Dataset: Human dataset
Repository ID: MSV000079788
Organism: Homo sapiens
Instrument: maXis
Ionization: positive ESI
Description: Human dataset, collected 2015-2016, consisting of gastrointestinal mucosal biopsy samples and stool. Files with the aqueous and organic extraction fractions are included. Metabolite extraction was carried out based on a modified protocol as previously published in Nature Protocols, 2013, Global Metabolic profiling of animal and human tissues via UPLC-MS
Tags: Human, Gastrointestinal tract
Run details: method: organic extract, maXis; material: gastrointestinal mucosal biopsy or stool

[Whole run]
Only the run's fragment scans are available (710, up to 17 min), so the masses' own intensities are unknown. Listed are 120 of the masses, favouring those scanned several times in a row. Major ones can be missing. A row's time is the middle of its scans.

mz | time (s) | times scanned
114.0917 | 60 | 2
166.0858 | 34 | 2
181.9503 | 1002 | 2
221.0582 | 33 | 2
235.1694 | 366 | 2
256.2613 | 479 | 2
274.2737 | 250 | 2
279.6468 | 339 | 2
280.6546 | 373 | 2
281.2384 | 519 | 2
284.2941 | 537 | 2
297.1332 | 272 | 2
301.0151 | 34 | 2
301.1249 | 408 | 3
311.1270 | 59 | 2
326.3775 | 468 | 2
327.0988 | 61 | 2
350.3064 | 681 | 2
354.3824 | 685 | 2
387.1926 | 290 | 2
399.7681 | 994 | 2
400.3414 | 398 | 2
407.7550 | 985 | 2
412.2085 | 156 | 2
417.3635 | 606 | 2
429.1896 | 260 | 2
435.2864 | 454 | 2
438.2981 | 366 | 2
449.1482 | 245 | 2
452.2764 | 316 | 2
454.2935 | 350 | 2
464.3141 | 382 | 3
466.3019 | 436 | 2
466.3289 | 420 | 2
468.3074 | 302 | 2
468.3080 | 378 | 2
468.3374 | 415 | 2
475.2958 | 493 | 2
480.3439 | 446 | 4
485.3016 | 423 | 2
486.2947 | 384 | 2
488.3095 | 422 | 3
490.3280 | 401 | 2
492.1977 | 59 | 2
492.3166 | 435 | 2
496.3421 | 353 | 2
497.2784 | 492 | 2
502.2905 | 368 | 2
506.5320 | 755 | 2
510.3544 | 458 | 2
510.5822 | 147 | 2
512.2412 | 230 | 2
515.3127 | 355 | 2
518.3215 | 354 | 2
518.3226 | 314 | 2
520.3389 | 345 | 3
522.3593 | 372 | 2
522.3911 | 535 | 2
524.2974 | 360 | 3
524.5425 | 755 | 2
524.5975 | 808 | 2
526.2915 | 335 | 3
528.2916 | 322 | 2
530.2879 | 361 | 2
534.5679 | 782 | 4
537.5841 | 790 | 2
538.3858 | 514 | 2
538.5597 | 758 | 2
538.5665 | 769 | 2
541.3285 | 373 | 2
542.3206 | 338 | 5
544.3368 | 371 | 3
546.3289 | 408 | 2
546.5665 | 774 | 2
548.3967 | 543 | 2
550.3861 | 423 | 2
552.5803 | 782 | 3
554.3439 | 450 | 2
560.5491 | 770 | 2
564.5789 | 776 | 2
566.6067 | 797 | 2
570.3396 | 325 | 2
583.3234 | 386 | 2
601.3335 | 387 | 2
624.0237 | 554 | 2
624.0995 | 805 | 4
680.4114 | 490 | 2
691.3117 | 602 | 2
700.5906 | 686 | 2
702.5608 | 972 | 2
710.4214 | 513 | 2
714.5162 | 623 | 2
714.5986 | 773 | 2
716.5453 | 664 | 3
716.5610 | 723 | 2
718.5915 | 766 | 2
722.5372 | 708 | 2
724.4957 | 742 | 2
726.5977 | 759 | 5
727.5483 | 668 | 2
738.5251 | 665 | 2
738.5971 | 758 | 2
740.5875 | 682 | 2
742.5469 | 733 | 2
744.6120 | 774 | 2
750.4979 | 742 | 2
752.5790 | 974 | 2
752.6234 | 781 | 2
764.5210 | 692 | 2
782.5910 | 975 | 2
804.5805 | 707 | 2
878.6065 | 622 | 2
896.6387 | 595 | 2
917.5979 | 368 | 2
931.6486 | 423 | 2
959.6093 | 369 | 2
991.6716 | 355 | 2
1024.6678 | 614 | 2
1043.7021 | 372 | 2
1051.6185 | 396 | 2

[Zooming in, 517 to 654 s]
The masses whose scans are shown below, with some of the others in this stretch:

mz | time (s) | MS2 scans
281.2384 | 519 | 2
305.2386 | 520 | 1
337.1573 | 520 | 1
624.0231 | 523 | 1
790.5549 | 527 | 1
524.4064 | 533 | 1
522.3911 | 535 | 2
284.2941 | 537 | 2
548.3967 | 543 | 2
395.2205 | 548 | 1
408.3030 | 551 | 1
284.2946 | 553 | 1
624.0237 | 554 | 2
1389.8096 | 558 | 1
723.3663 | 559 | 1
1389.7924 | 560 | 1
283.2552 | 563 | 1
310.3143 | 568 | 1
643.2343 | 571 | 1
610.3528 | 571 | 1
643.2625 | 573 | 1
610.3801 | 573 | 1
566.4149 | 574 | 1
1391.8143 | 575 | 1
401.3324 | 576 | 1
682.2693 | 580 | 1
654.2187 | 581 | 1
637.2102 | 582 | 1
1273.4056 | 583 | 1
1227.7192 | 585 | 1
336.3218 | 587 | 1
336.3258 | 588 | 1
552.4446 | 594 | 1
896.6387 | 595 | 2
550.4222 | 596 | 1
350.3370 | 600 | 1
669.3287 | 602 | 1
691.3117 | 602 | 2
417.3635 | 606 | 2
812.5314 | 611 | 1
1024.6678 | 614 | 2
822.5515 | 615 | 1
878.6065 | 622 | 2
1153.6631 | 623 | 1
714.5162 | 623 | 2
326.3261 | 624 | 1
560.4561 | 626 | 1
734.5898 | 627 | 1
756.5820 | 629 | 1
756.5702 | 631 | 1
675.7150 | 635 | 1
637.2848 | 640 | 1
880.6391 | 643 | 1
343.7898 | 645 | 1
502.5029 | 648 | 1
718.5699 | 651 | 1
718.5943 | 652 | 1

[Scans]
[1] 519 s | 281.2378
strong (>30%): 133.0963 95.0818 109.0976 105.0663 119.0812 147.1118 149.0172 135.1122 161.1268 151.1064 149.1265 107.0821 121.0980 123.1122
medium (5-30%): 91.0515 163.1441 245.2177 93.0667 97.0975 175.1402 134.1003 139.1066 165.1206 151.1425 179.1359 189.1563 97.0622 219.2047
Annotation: Precursor loses 2 H2O to 245.2177. Formula: undetermined. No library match.

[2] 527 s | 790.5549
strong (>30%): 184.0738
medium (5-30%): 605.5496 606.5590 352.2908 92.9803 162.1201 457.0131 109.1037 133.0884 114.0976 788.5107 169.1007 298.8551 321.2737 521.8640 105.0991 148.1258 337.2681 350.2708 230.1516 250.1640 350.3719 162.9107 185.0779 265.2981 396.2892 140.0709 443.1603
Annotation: Tentative composition C42H81NO10P+. Likely class: Glycerophospholipids.
Peak formulas, by exact mass:
m/z 140.0709 C7H10NO2+
m/z 169.1007 C13H13+
m/z 184.0738 C5H15NO4P+
m/z 250.1640 C11H24NO5+
m/z 350.2708 C21H36NO3+
m/z 605.5496 C39H73O4+
m/z 606.5590 C35H77NO4P+

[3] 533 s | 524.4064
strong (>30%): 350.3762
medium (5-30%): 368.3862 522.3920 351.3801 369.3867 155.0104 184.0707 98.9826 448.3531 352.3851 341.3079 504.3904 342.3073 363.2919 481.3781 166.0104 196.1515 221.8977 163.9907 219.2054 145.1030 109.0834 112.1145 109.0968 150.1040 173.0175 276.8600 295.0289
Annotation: Likely formula C27H58NO6P ([M+H]+, ion C27H59NO6P+). Likely class: Glycerophospholipids.
Ranked candidates for C27H58NO6P [M+H]+:
Edelfosine, CCCCCCCCCCCCCCCCCCOCC(COP(=O)([O-])OCC[N+](C)(C)C)OC (47%)
PC(O-1:0/O-18:0), CCCCCCCCCCCCCCCCCCOC(COC)COP(=O)([O-])OCC[N+](C)(C)C (4%)
not listed (49%)
Peak formulas, by exact mass:
m/z 155.0104 C3H8O5P+
m/z 350.3762 C24H48N+
m/z 368.3862 C24H50NO+
m/z 448.3531 C24H51NO4P+ (loss of C3H8O2)

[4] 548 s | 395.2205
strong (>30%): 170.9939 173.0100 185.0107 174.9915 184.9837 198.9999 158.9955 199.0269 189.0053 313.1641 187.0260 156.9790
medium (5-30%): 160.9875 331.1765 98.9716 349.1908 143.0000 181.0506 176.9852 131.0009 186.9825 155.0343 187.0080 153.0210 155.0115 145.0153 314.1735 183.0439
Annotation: Reads as metal adduct ion. This scan alone may not settle the call.

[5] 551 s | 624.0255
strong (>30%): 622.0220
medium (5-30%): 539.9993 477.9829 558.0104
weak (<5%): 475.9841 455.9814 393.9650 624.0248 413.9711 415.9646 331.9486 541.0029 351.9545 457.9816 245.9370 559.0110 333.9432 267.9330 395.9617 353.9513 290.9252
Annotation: Reads as inorganic or metal-containing ion. This scan alone may not settle the call.

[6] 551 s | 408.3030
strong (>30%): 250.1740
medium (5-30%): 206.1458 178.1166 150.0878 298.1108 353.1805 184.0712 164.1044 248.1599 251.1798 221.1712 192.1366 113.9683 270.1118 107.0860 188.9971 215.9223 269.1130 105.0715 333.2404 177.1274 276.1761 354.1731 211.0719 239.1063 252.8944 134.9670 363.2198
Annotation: Low-mass fragments fit 107.0860 C8H11+. Formula: undetermined. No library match.

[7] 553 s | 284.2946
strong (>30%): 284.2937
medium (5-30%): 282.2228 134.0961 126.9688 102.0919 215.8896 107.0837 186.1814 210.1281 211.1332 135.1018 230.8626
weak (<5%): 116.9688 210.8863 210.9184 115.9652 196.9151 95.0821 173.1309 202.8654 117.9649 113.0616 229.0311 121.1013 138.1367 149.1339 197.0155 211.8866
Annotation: Tentative composition C18H38NO+.

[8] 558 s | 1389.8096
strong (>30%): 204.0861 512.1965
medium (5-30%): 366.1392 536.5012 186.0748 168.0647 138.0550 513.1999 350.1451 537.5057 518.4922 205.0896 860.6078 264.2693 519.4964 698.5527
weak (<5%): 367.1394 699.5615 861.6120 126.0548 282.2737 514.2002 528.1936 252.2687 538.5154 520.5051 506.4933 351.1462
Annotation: Tentatively Fuc-GA1 t18:0/16:1, CCCCCCC=CCCCCCCCC(=O)NC(COC1OC(CO)C(OC2OC(CO)C(OC3OC(CO)C(O)C(OC4OC(CO)C(O)C(O)C4OC4OC(C)C(O)C(O)C4O)C3NC(C)=O)C(O)C2O)C(O)C1O)C(O)C(O)CCCCCCCCCCCCCC or a related isomer (C66H120N2O28, [M+H]+). Likely class: Sphingolipids.
Ranked candidates for C66H120N2O28 [M+H]+:
Fuc-GA1 t18:0/16:1, CCCCCCC=CCCCCCCCC(=O)NC(COC1OC(CO)C(OC2OC(CO)C(OC3OC(CO)C(O)C(OC4OC(CO)C(O)C(O)C4OC4OC(C)C(O)C(O)C4O)C3NC(C)=O)C(O)C2O)C(O)C1O)C(O)C(O)CCCCCCCCCCCCCC (13%)
not listed (87%)
Peak formulas, by exact mass:
m/z 126.0548 C6H8NO2+
m/z 138.0550 C7H8NO2+
m/z 168.0647 C8H10NO3+
m/z 186.0748 C8H12NO4+
m/z 204.0861 C8H14NO5+
m/z 264.2693 C18H34N+
m/z 350.1451 C14H24NO9+
m/z 366.1392 C14H24NO10+
m/z 367.1394 C18H23O8+
m/z 512.1965 C20H34NO14+
m/z 518.4922 C34H64NO2+

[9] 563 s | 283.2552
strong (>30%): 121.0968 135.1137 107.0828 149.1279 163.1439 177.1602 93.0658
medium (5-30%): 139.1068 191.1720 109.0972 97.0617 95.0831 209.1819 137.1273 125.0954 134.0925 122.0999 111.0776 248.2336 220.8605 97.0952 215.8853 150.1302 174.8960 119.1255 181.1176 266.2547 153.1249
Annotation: Formula: undetermined. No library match.

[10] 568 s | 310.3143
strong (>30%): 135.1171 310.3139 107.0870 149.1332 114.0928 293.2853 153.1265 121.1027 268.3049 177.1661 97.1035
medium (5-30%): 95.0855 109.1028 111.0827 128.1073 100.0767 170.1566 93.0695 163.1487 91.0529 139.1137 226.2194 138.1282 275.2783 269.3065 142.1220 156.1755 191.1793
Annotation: Precursor loses H2O + NH3 to 275.2783, C2H2O to 268.3049. Low-mass fragments fit 100.0767 C5H10NO+, 95.0855 C7H11+, 93.0695 C7H9+. Formula: undetermined. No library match.

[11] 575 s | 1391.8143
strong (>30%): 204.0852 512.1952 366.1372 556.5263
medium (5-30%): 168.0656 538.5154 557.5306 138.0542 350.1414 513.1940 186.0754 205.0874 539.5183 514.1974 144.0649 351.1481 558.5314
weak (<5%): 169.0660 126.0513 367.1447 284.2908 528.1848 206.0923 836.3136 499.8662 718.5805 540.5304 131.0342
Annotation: Tentatively Fuc-GA1 t18:0/16:0, CCCCCCCCCCCCCCCC(=O)NC(COC1OC(CO)C(OC2OC(CO)C(OC3OC(CO)C(O)C(OC4OC(CO)C(O)C(O)C4OC4OC(C)C(O)C(O)C4O)C3NC(C)=O)C(O)C2O)C(O)C1O)C(O)C(O)CCCCCCCCCCCCCC or a related isomer (C66H122N2O28, [M+H]+). Likely class: Sphingolipids.
Ranked candidates for C66H122N2O28 [M+H]+:
Fuc-GA1 t18:0/16:0, CCCCCCCCCCCCCCCC(=O)NC(COC1OC(CO)C(OC2OC(CO)C(OC3OC(CO)C(O)C(OC4OC(CO)C(O)C(O)C4OC4OC(C)C(O)C(O)C4O)C3NC(C)=O)C(O)C2O)C(O)C1O)C(O)C(O)CCCCCCCCCCCCCC (17%)
not listed (83%)
Peak formulas, by exact mass:
m/z 138.0542 C7H8NO2+
m/z 144.0649 C6H10NO3+
m/z 168.0656 C8H10NO3+
m/z 186.0754 C8H12NO4+
m/z 204.0852 C8H14NO5+
m/z 350.1414 C24H18N2O+•
m/z 351.1481 C24H19N2O+
m/z 366.1372 C14H24NO10+
m/z 367.1447 C24H19N2O2+
m/z 512.1952 C20H34NO14+

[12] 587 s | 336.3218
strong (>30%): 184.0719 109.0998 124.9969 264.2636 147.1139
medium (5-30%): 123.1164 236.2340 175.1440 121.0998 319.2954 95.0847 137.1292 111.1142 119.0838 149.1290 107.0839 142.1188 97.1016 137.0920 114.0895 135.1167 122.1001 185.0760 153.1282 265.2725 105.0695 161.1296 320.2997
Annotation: Precursor loses NH3 to 319.2954. Low-mass fragments fit 135.1167 C10H15+, 123.1164 C9H15+, 105.0695 C8H9+, 97.1016 C7H13+. Formula: undetermined. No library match.

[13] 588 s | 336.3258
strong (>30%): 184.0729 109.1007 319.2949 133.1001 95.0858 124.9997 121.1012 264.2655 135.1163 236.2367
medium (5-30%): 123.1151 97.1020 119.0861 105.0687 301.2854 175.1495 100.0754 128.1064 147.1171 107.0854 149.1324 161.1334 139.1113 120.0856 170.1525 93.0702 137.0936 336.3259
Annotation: Low-mass fragments fit 149.1324 C11H17+, 135.1163 C10H15+, 121.1012 C9H13+, 119.0861 C9H11+, 109.1007 C8H13+, 107.0854 C8H11+, 97.1020 C7H13+, 95.0858 C7H11+, 93.0702 C7H9+. Formula: undetermined. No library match.

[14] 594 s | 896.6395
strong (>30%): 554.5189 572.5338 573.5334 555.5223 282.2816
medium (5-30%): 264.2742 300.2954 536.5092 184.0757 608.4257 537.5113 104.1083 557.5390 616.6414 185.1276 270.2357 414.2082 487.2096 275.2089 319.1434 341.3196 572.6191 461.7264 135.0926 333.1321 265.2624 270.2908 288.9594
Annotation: Tentative composition C50H91NO10P+. This scan alone may not settle the call.
Peak formulas, by exact mass:
m/z 184.0757 C12H10NO+
m/z 319.1434 C18H24O3P+
m/z 341.3196 C25H41+
m/z 414.2082 C27H28NO3+
m/z 573.5334 C35H74O3P+
m/z 608.4257 C31H63NO8P+
m/z 616.6414 C42H82NO+

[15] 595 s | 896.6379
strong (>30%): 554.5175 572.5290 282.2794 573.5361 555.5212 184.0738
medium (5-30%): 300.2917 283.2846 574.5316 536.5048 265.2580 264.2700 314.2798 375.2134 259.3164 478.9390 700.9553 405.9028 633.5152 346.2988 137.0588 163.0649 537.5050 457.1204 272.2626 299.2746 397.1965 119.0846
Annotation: Tentative composition C50H91NO10P+. Likely class: Glycerophospholipids.
Peak formulas, by exact mass:
m/z 119.0846 C9H11+
m/z 137.0588 C8H9O2+
m/z 184.0738 C5H15NO4P+
m/z 264.2700 C18H34N+
m/z 282.2794 C18H36NO+
m/z 299.2746 C22H35+
m/z 375.2134 C15H36O8P+
m/z 536.5048 C34H66NO3+
m/z 537.5050 C38H65O+

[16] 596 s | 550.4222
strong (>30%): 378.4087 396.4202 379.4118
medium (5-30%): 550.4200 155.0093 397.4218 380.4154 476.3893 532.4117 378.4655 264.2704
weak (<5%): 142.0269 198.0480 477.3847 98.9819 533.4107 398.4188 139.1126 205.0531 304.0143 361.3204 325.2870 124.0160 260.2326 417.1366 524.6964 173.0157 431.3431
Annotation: Likely formula C29H60NO6P ([M+H]+, ion C29H61NO6P+). Likely class: Glycerophospholipids.
Peak formulas, by exact mass:
m/z 142.0269 C2H9NO4P+
m/z 155.0093 C3H8O5P+
m/z 378.4087 C26H52N+
m/z 396.4202 C26H54NO+
m/z 532.4117 C29H59NO5P+ (loss of H2O)
m/z 550.4200 precursor

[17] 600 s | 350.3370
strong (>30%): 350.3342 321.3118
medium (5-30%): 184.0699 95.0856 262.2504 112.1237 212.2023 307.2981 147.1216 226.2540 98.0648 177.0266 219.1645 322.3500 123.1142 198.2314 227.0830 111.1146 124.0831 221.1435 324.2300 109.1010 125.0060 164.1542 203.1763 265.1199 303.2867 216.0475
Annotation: Low-mass fragments fit 109.1010 C8H13+, 95.0856 C7H11+. Formula: undetermined. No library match.

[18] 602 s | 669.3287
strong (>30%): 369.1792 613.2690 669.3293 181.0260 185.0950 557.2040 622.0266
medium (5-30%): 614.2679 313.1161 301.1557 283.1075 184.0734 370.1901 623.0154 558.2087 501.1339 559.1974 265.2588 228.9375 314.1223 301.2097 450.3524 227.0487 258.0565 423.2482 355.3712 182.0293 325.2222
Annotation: Precursor loses C4H8 to 613.2690. Ranked ion formulas (unconfirmed): C41H46N2NaO5+ 0.28. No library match.

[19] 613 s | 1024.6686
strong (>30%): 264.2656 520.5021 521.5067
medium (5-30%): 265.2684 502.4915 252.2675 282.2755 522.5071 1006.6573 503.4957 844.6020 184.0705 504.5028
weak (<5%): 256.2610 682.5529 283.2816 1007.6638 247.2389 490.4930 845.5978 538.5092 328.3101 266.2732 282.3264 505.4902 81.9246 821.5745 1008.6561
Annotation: Ion formula C52H98NO18+; adduct and structure open. This scan alone may not settle the call. Much of the strong signal is not assigned to this ion.

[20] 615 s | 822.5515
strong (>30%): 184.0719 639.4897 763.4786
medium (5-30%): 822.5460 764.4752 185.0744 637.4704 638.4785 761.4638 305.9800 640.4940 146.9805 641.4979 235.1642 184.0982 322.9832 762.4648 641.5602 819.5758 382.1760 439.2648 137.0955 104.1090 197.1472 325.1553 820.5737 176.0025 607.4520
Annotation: Precursor loses C3H9N to 763.4786. Formula: undetermined. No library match.

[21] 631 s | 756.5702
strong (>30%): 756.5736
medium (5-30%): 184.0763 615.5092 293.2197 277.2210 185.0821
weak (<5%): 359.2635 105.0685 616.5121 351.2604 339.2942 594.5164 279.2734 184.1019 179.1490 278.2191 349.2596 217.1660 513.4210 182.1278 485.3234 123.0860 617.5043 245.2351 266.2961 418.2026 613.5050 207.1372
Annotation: Precursor loses C6H10O5 to 594.5164. Formula: undetermined. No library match.

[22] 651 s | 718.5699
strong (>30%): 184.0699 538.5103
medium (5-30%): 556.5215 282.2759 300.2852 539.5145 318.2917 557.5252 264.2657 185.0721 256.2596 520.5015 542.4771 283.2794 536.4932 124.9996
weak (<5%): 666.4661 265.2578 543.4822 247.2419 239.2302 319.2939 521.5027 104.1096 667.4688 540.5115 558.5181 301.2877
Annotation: Tentative composition C40H81NO7P+. This scan alone may not settle the call.

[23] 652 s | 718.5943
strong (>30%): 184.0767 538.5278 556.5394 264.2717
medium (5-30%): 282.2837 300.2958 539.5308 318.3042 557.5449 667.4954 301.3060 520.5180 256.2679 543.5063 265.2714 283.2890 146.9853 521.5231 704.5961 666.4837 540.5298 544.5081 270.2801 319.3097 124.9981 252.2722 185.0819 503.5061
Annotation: Precursor loses C6H10O5 to 556.5394, C6H12O6 to 538.5278. Formula: undetermined. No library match.

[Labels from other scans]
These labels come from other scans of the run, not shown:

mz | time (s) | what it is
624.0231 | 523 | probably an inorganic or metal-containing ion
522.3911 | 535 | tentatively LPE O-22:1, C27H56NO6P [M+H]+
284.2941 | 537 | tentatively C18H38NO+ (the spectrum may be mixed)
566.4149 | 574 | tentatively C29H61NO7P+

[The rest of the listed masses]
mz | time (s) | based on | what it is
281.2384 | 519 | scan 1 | not assigned
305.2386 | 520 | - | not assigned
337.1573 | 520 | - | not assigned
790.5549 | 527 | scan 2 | tentatively C42H81NO10P+
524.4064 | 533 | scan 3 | probably C27H58NO6P [M+H]+
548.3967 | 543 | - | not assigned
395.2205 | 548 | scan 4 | probably a metal adduct ion
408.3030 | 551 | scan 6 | not assigned
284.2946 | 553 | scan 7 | tentatively C18H38NO+
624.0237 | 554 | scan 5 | probably an inorganic or metal-containing ion
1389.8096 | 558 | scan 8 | tentatively Fuc-GA1 t18:0/16:1 or an isomer, C66H120N2O28 [M+H]+
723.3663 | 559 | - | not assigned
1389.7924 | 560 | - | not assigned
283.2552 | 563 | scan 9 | not assigned
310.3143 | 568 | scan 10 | not assigned
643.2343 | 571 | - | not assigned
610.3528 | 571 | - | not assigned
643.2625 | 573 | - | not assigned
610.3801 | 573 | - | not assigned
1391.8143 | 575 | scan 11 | tentatively Fuc-GA1 t18:0/16:0 or an isomer, C66H122N2O28 [M+H]+
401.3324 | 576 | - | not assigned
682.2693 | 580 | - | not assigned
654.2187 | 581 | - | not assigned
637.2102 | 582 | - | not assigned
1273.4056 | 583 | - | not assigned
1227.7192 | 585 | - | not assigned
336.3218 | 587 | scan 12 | not assigned
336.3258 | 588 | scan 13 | not assigned
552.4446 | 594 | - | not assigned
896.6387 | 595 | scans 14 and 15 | tentatively C50H91NO10P+
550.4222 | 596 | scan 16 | probably C29H60NO6P [M+H]+
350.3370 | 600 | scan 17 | not assigned
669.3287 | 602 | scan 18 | not assigned
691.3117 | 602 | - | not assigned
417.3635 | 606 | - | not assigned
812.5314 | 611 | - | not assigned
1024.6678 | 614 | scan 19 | probably C52H98NO18+ (the spectrum may be mixed)
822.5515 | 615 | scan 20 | not assigned
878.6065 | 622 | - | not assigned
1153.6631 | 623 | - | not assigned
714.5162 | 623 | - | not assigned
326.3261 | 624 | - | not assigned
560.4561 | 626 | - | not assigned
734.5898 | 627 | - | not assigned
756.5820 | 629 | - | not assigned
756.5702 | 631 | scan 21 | not assigned
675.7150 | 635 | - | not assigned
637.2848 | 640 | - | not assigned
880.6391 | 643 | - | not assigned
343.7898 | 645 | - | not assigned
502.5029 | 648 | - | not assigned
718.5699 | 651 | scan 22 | tentatively C40H81NO7P+
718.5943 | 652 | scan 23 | not assigned